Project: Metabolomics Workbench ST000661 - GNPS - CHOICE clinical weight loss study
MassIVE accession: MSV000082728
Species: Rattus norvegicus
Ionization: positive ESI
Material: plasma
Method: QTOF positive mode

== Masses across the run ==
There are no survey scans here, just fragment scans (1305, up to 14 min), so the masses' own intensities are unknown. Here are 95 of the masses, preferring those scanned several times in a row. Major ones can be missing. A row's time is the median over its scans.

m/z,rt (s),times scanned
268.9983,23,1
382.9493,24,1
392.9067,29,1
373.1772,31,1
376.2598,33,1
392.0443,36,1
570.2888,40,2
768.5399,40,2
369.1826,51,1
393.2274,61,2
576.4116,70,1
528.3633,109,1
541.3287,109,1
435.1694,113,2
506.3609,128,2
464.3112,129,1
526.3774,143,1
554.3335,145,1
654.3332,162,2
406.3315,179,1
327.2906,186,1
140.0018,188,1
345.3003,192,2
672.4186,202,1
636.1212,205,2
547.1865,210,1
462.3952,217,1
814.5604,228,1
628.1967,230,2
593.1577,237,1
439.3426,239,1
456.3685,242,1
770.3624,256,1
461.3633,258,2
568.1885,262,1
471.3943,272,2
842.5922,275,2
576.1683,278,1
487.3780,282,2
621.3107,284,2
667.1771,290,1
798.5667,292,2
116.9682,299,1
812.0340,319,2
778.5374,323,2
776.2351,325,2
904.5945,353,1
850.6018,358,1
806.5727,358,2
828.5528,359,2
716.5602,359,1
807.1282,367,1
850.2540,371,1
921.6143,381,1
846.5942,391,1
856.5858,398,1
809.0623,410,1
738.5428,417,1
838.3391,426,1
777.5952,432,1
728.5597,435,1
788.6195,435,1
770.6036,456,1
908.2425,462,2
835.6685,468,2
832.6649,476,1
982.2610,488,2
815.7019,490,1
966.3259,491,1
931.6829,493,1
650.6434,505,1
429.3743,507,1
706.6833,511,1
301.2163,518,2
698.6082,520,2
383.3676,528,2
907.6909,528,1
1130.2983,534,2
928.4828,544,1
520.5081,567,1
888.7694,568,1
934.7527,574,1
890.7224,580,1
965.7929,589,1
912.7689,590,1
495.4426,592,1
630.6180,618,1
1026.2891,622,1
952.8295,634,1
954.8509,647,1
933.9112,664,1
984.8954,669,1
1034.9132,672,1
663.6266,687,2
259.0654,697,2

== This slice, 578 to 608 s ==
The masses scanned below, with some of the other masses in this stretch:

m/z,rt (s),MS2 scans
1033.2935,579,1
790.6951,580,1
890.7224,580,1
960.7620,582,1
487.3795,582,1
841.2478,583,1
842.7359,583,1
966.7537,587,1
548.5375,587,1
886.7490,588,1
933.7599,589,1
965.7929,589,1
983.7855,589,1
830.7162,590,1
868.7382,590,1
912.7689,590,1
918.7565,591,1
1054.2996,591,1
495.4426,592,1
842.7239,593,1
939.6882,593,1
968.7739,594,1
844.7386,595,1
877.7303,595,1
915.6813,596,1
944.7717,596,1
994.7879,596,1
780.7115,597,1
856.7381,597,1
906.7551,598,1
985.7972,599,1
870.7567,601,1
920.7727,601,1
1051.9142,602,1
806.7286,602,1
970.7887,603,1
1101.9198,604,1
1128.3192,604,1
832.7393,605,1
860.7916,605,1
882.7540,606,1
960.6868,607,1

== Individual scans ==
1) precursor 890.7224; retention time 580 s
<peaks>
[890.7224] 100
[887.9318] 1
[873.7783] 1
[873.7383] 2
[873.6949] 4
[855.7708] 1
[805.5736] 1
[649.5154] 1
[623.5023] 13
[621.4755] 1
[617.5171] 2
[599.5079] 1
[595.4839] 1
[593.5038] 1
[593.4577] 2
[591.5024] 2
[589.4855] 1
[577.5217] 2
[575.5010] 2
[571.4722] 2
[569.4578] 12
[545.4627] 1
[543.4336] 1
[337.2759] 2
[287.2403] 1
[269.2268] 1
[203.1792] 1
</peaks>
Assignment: Lipid: TG 54:9 (C57H92O6, [M+NH4]+).
Fragment ions: 203.1792 = C15H23+; 269.2268 = C20H29+; 337.2759 = C21H37O3+; 569.4578 = C37H61O4+; 571.4722 = C37H63O4+; 575.5010 = C37H67O4+; 577.5217 = C37H69O4+; 589.4855 = C37H65O5+; 593.4577 = C39H61O4+; 623.5023 = C41H67O4+; 649.5154 = C43H69O4+; 873.6949 = C57H93O6+; 890.7224 = C57H96NO6+ precursor

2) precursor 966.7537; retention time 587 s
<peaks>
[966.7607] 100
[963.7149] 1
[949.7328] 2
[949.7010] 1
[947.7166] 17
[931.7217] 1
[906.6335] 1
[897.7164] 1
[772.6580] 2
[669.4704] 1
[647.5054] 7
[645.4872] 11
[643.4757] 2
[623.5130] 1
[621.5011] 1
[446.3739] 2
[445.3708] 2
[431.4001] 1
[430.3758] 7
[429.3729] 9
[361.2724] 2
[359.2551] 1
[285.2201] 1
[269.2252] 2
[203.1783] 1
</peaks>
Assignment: [M+NH4]+ of TG 60:13, C63H96O6 (rule-based lipid annotation).
Fragment ions: 203.1783 = C15H23+; 269.2252 = C20H29+; 361.2724 = C23H37O3+; 429.3729 = C29H49O2+; 446.3739 = C29H50O3+•; 643.4757 = C43H63O4+; 645.4872 = C43H65O4+; 647.5054 = C43H67O4+; 949.7328 = C63H97O6+; 966.7607 = C63H100NO6+ precursor

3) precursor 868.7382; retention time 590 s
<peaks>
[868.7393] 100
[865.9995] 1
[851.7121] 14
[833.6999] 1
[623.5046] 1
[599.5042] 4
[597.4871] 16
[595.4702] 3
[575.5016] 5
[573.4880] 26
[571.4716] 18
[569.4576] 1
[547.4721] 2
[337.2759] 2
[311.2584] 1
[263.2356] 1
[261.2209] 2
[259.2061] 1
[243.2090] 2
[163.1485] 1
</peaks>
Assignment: Level 3: TG 52:6 | C55H94O6 | [M+NH4]+.
Fragment ions: 261.2209 = C18H29O+; 311.2584 = C19H35O3+; 337.2759 = C21H37O3+; 547.4721 = C35H63O4+; 569.4576 = C37H61O4+; 571.4716 = C37H63O4+; 573.4880 = C37H65O4+; 575.5016 = C37H67O4+; 595.4702 = C39H63O4+; 597.4871 = C39H65O4+; 599.5042 = C39H67O4+; 833.6999 = C55H93O5+; 851.7121 = C55H95O6+; 868.7393 = C55H98NO6+ precursor

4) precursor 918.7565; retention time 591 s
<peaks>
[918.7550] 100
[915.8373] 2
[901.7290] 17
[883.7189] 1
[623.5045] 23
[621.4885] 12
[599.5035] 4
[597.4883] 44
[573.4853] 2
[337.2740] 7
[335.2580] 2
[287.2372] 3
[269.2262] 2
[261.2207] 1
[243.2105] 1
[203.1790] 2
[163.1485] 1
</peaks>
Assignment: [M+NH4]+ of TG 56:9, C59H96O6 (rule-based lipid annotation).
Fragment ions: 203.1790 = C15H23+; 269.2262 = C20H29+; 287.2372 = C20H31O+; 335.2580 = C21H35O3+; 337.2740 = C21H37O3+; 573.4853 = C37H65O4+; 597.4883 = C39H65O4+; 599.5035 = C39H67O4+; 621.4885 = C41H65O4+; 623.5045 = C41H67O4+; 901.7290 = C59H97O6+; 918.7550 = C59H100NO6+ precursor

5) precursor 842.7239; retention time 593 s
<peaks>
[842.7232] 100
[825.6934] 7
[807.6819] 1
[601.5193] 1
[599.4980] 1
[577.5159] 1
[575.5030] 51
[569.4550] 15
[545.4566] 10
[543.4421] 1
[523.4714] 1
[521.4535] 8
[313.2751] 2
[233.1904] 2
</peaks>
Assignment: triacylglycerol; TG 50:5; C53H92O6; [M+NH4]+.
Fragment ions: 233.1904 = C16H25O+; 521.4535 = C33H61O4+; 545.4566 = C35H61O4+; 569.4550 = C37H61O4+; 575.5030 = C37H67O4+; 825.6934 = C53H93O6+; 842.7232 = C53H96NO6+ precursor

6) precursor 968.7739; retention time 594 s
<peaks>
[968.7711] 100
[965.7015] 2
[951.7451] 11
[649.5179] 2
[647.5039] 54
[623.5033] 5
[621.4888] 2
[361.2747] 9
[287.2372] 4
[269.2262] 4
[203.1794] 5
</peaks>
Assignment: triacylglycerol; TG 60:12; C63H98O6; [M+NH4]+.
Fragment ions: 203.1794 = C15H23+; 269.2262 = C20H29+; 287.2372 = C20H31O+; 361.2747 = C23H37O3+; 623.5033 = C41H67O4+; 647.5039 = C43H67O4+; 951.7451 = C63H99O6+; 968.7711 = C63H102NO6+ precursor

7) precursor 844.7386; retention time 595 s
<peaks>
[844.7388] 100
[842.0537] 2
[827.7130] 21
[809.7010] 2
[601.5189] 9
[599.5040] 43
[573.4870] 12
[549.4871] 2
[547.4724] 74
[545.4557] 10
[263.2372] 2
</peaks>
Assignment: triacylglycerol; TG 50:4; C53H94O6; [M+NH4]+.
Fragment ions: 545.4557 = C35H61O4+; 547.4724 = C35H63O4+; 573.4870 = C37H65O4+; 599.5040 = C39H67O4+; 601.5189 = C39H69O4+; 827.7130 = C53H95O6+; 844.7388 = C53H98NO6+ precursor

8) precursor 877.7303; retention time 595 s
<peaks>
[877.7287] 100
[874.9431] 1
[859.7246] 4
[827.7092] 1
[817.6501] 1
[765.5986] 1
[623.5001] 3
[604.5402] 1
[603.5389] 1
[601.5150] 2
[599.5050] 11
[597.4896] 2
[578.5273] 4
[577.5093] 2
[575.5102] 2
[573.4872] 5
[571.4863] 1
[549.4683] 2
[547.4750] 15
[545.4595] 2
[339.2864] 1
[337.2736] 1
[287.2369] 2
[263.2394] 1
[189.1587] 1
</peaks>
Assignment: Tentative composition C57H97O6+.
Fragment ions: 287.2369 = C20H31O+; 337.2736 = C21H37O3+; 545.4595 = C35H61O4+; 547.4750 = C35H63O4+; 549.4683 = C38H61O2+; 573.4872 = C37H65O4+; 597.4896 = C39H65O4+; 599.5050 = C39H67O4+; 603.5389 = C39H71O4+; 623.5001 = C41H67O4+; 827.7092 = C53H95O6+; 877.7287 = C57H97O6+ precursor

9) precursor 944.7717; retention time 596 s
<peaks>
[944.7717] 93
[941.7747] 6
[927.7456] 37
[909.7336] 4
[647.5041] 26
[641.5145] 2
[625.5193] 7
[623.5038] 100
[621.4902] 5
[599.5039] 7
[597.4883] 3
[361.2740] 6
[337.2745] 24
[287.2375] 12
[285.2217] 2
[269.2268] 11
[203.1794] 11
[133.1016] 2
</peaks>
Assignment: Lipid: TG 58:10 (C61H98O6, [M+NH4]+).
Fragment ions: 203.1794 = C15H23+; 269.2268 = C20H29+; 287.2375 = C20H31O+; 337.2745 = C21H37O3+; 361.2740 = C23H37O3+; 599.5039 = C39H67O4+; 621.4902 = C41H65O4+; 623.5038 = C41H67O4+; 625.5193 = C41H69O4+; 647.5041 = C43H67O4+; 927.7456 = C61H99O6+; 944.7717 = C61H102NO6+ precursor

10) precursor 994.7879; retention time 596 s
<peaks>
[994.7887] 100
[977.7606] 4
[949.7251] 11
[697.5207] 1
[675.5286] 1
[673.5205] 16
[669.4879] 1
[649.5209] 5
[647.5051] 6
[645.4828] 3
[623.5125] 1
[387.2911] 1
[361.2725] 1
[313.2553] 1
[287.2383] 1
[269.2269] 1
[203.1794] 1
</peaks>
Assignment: Level 3: TG 62:13 | C65H100O6 | [M+NH4]+.
Fragment ions: 203.1794 = C15H23+; 269.2269 = C20H29+; 287.2383 = C20H31O+; 387.2911 = C25H39O3+; 647.5051 = C43H67O4+; 649.5209 = C43H69O4+; 669.4879 = C45H65O4+; 673.5205 = C45H69O4+; 697.5207 = C47H69O4+; 949.7251 = C63H97O6+; 977.7606 = C65H101O6+; 994.7887 = C65H104NO6+ precursor

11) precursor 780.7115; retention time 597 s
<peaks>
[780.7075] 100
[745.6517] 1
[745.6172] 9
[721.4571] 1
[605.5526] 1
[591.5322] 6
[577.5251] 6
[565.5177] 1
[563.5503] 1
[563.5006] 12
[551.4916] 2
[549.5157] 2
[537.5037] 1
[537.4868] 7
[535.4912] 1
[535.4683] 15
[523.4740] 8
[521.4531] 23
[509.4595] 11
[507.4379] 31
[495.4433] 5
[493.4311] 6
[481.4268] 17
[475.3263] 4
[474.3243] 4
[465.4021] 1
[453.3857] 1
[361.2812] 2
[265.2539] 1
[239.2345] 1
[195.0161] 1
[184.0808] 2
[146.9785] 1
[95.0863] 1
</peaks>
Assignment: Level 3: TG 45:1 | C48H90O6 | [M+NH4]+.
Fragment ions: 184.0808 = C5H14NO6+; 265.2539 = C18H33O+; 481.4268 = C30H57O4+; 495.4433 = C31H59O4+; 507.4379 = C32H59O4+; 509.4595 = C32H61O4+; 523.4740 = C33H63O4+; 537.4868 = C34H65O4+; 563.5006 = C36H67O4+; 565.5177 = C36H69O4+; 591.5322 = C38H71O4+; 780.7075 = C48H94NO6+ precursor

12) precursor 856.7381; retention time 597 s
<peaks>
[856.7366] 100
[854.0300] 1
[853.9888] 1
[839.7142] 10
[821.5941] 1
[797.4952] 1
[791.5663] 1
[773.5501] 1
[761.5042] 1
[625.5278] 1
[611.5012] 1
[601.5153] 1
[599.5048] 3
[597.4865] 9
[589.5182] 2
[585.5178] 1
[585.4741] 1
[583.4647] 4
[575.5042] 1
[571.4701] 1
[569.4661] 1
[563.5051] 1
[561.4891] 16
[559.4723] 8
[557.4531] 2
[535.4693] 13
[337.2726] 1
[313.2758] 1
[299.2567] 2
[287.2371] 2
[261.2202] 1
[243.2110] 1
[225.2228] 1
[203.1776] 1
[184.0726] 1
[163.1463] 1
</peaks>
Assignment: triacylglycerol; TG 51:5; C54H94O6; [M+NH4]+.
Fragment ions: 225.2228 = C15H29O+; 243.2110 = C18H27+; 261.2202 = C18H29O+; 287.2371 = C20H31O+; 299.2567 = C18H35O3+; 337.2726 = C21H37O3+; 535.4693 = C34H63O4+; 559.4723 = C36H63O4+; 561.4891 = C36H65O4+; 563.5051 = C36H67O4+; 571.4701 = C37H63O4+; 575.5042 = C37H67O4+; 589.5182 = C38H69O4+; 597.4865 = C39H65O4+; 599.5048 = C39H67O4+; 611.5012 = C40H67O4+; 839.7142 = C54H95O6+; 856.7366 = C54H98NO6+ precursor

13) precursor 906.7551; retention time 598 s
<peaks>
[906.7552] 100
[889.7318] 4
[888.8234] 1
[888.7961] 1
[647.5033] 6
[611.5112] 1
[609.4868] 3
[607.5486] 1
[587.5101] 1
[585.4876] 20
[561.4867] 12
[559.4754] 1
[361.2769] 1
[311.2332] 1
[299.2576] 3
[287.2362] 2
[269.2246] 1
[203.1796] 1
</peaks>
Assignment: triacylglycerol; TG 55:8; C58H96O6; [M+NH4]+.
Fragment ions: 203.1796 = C15H23+; 287.2362 = C20H31O+; 299.2576 = C18H35O3+; 561.4867 = C36H65O4+; 585.4876 = C38H65O4+; 609.4868 = C40H65O4+; 647.5033 = C43H67O4+; 889.7318 = C58H97O6+; 906.7552 = C58H100NO6+ precursor

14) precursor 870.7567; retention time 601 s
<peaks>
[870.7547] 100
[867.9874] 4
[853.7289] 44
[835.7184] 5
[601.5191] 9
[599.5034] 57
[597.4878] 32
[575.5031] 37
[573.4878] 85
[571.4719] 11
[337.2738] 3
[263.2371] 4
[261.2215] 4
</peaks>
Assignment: Level 3: TG 52:5 | C55H96O6 | [M+NH4]+.
Fragment ions: 261.2215 = C18H29O+; 263.2371 = C18H31O+; 571.4719 = C37H63O4+; 573.4878 = C37H65O4+; 575.5031 = C37H67O4+; 597.4878 = C39H65O4+; 599.5034 = C39H67O4+; 601.5191 = C39H69O4+; 835.7184 = C55H95O5+; 853.7289 = C55H97O6+; 870.7547 = C55H100NO6+ precursor

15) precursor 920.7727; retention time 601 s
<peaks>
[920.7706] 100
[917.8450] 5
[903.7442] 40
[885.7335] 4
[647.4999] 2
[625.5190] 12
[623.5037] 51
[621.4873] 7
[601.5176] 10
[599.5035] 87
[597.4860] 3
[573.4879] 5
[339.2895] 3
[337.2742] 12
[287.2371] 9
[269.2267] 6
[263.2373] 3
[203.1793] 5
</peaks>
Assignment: triacylglycerol; TG 56:8; C59H98O6; [M+NH4]+.
Fragment ions: 203.1793 = C15H23+; 269.2267 = C20H29+; 287.2371 = C20H31O+; 337.2742 = C21H37O3+; 573.4879 = C37H65O4+; 597.4860 = C39H65O4+; 599.5035 = C39H67O4+; 601.5176 = C39H69O4+; 621.4873 = C41H65O4+; 623.5037 = C41H67O4+; 625.5190 = C41H69O4+; 885.7335 = C59H97O5+; 903.7442 = C59H99O6+; 920.7706 = C59H102NO6+ precursor

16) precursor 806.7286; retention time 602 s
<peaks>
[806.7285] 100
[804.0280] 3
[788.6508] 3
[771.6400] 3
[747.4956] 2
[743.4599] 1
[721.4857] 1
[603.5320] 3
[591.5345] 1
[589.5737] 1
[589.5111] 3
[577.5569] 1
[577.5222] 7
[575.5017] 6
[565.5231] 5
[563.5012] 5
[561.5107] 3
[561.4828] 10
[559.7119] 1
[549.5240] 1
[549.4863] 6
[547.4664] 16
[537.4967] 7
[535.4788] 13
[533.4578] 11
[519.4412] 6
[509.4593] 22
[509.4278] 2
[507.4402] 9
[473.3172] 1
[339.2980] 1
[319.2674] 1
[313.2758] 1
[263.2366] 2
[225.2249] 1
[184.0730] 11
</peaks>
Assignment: Level 3: TG 47:2 | C50H92O6 | [M+NH4]+.
Fragment ions: 263.2366 = C18H31O+; 313.2758 = C19H37O3+; 507.4402 = C32H59O4+; 509.4593 = C32H61O4+; 519.4412 = C33H59O4+; 533.4578 = C34H61O4+; 549.4863 = C35H65O4+; 549.5240 = C36H69O3+; 561.5107 = C33H69O6+; 563.5012 = C36H67O4+; 565.5231 = C36H69O4+; 575.5017 = C37H67O4+; 577.5222 = C37H69O4+; 577.5569 = C38H73O3+; 589.5111 = C37H67NO4+•; 591.5345 = C38H71O4+; 603.5320 = C39H71O4+; 806.7285 = C50H96NO6+ precursor

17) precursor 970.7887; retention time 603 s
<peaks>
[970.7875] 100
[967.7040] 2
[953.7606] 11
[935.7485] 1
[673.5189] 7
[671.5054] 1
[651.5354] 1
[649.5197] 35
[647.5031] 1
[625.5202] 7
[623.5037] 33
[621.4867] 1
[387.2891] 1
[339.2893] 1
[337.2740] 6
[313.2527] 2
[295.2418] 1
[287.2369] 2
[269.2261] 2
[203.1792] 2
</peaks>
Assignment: Level 3: TG 60:11 | C63H100O6 | [M+NH4]+.
Fragment ions: 203.1792 = C15H23+; 269.2261 = C20H29+; 287.2369 = C20H31O+; 313.2527 = C22H33O+; 337.2740 = C21H37O3+; 623.5037 = C41H67O4+; 625.5202 = C41H69O4+; 647.5031 = C43H67O4+; 649.5197 = C43H69O4+; 673.5189 = C45H69O4+; 953.7606 = C63H101O6+; 970.7875 = C63H104NO6+ precursor

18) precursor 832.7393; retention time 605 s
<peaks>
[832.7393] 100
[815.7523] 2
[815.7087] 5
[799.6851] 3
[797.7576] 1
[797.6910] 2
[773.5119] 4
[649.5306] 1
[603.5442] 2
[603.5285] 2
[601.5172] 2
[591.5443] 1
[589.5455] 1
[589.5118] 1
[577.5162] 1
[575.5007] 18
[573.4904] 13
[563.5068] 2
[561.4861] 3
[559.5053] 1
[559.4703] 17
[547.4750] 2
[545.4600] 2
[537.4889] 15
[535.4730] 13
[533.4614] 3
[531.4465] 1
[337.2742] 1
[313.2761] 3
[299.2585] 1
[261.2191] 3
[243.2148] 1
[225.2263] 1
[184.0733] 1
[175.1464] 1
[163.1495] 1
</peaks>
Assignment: [M+NH4]+ of TG 49:3, C52H94O6 (rule-based lipid annotation).
Fragment ions: 299.2585 = C18H35O3+; 337.2742 = C21H37O3+; 535.4730 = C34H63O4+; 537.4889 = C34H65O4+; 545.4600 = C35H61O4+; 547.4750 = C35H63O4+; 559.4703 = C36H63O4+; 559.5053 = C37H67O3+; 561.4861 = C36H65O4+; 563.5068 = C36H67O4+; 573.4904 = C37H65O4+; 575.5007 = C37H67O4+; 577.5162 = C37H69O4+; 601.5172 = C39H69O4+; 815.7087 = C52H95O6+; 832.7393 = C52H98NO6+ precursor

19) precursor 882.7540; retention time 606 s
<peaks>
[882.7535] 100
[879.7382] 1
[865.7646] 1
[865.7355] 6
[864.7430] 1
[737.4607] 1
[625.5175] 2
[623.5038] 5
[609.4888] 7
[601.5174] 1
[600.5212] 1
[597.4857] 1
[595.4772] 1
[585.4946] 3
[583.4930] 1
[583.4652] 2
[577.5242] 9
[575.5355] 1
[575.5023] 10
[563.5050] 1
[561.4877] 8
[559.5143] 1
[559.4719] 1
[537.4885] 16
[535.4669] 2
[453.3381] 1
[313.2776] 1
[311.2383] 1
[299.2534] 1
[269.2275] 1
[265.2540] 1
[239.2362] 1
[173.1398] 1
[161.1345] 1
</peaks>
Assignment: Ion formula C56H100NO6+; adduct and structure open. Confidence 0.93. Class: Glycerolipids.
Fragment ions: 239.2362 = C16H31O+; 265.2540 = C18H33O+; 269.2275 = C20H29+; 311.2383 = C22H31O+; 453.3381 = C30H45O3+; 537.4885 = C34H65O4+; 561.4877 = C36H65O4+; 563.5050 = C36H67O4+; 575.5023 = C37H67O4+; 577.5242 = C40H67NO+•; 583.4930 = C35H67O6+; 600.5212 = C35H70NO6+; 601.5174 = C39H69O4+; 609.4888 = C40H65O4+; 623.5038 = C41H67O4+; 625.5175 = C41H69O4+; 864.7430 = C56H98NO5+; 882.7535 = C56H100NO6+ precursor

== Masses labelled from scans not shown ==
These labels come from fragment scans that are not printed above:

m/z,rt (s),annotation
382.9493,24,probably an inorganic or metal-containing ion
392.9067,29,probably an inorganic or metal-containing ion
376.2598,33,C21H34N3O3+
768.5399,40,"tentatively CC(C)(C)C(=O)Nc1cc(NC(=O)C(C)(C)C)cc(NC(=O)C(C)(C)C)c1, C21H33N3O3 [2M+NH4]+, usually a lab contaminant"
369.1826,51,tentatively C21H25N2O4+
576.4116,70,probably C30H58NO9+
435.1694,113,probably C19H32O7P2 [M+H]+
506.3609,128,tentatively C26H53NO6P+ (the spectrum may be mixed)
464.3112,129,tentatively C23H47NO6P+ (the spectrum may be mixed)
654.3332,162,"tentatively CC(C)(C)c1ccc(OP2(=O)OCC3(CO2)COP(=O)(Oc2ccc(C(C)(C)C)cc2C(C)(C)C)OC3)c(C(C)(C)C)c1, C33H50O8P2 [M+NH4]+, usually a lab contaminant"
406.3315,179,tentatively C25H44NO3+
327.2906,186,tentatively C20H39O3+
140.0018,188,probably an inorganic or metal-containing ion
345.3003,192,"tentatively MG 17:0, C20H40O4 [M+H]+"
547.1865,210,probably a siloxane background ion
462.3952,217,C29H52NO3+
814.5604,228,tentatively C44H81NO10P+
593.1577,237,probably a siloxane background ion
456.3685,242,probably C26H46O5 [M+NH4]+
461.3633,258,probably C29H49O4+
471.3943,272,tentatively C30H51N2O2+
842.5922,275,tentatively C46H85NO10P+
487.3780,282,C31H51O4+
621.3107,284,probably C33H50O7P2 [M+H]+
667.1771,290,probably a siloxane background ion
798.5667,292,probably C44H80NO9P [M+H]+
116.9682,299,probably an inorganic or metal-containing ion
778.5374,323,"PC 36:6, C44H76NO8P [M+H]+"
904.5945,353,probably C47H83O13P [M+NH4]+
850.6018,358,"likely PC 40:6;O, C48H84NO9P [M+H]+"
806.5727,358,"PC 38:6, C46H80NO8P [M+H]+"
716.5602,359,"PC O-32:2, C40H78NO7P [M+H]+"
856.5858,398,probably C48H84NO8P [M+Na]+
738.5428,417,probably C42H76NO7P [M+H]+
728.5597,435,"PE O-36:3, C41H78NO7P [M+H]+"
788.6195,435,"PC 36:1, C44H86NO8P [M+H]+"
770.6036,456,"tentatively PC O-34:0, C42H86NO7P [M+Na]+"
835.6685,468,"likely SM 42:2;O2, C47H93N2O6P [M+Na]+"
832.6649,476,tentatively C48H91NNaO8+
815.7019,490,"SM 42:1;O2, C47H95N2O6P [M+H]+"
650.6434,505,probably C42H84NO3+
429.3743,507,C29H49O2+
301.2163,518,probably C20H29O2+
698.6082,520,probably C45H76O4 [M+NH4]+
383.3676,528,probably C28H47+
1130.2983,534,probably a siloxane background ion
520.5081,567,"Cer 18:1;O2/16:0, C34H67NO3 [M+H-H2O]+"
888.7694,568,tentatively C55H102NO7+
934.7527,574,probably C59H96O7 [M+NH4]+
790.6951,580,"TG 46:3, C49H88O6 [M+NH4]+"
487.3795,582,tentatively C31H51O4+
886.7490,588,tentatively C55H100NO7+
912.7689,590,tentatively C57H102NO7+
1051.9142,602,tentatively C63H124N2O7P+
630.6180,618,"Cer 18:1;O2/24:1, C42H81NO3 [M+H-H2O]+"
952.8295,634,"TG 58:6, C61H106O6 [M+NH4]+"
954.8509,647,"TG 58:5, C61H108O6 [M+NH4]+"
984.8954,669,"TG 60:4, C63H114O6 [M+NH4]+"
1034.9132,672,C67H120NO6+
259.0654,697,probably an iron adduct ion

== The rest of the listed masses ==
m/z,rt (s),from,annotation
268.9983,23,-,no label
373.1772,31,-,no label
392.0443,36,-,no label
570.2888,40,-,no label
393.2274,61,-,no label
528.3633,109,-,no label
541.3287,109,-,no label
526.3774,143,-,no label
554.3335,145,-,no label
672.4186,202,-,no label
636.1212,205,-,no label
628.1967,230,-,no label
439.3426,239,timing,probably [M+H]+ of the molecule that gives 456.3685 (C26H46O5)
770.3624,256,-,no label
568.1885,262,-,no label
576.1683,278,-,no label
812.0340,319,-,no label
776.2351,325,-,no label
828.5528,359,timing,probably [M+Na]+ of the molecule that gives 806.5727 (PC 38:6)
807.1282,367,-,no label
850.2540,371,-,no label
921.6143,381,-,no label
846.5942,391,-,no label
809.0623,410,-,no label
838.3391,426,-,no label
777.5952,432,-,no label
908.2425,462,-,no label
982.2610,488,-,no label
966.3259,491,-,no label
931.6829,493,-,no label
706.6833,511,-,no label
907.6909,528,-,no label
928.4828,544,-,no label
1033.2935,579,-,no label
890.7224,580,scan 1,"TG 54:9, C57H92O6 [M+NH4]+"
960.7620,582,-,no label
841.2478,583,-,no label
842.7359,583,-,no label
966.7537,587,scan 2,"TG 60:13, C63H96O6 [M+NH4]+"
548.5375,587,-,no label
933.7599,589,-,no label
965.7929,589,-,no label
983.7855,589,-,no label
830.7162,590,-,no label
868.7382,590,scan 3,"TG 52:6, C55H94O6 [M+NH4]+"
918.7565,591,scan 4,"TG 56:9, C59H96O6 [M+NH4]+"
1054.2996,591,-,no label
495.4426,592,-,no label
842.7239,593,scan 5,"TG 50:5, C53H92O6 [M+NH4]+"
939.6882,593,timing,probably [M+K]+ of the molecule that gives 918.7565 (TG 56:9)
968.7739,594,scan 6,"TG 60:12, C63H98O6 [M+NH4]+"
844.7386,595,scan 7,"TG 50:4, C53H94O6 [M+NH4]+"
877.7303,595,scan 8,tentatively C57H97O6+
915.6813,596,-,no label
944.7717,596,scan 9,"TG 58:10, C61H98O6 [M+NH4]+"
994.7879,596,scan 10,"TG 62:13, C65H100O6 [M+NH4]+"
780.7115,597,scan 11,"TG 45:1, C48H90O6 [M+NH4]+"
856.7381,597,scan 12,"TG 51:5, C54H94O6 [M+NH4]+"
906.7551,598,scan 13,"TG 55:8, C58H96O6 [M+NH4]+"
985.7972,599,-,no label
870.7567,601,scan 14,"TG 52:5, C55H96O6 [M+NH4]+"
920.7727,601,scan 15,"TG 56:8, C59H98O6 [M+NH4]+"
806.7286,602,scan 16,"TG 47:2, C50H92O6 [M+NH4]+"
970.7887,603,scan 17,"TG 60:11, C63H100O6 [M+NH4]+"
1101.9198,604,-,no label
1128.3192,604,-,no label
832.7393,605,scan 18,"TG 49:3, C52H94O6 [M+NH4]+"
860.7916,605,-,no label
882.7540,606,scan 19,C56H100NO6+
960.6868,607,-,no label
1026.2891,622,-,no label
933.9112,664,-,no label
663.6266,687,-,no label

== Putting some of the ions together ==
- At 242 s, 2 masses probably come from one molecule, C26H46O5: 456.3685 [M+NH4]+ and 439.3426 [M+H]+.
- At 358 s, 2 masses probably come from one molecule, PC 38:6 (C46H80NO8P): 806.5727 [M+H]+ and 828.5528 [M+Na]+.
- At 591 s, 2 masses probably come from one molecule, TG 56:9 (C59H96O6): 918.7565 [M+NH4]+ and 939.6882 [M+K]+.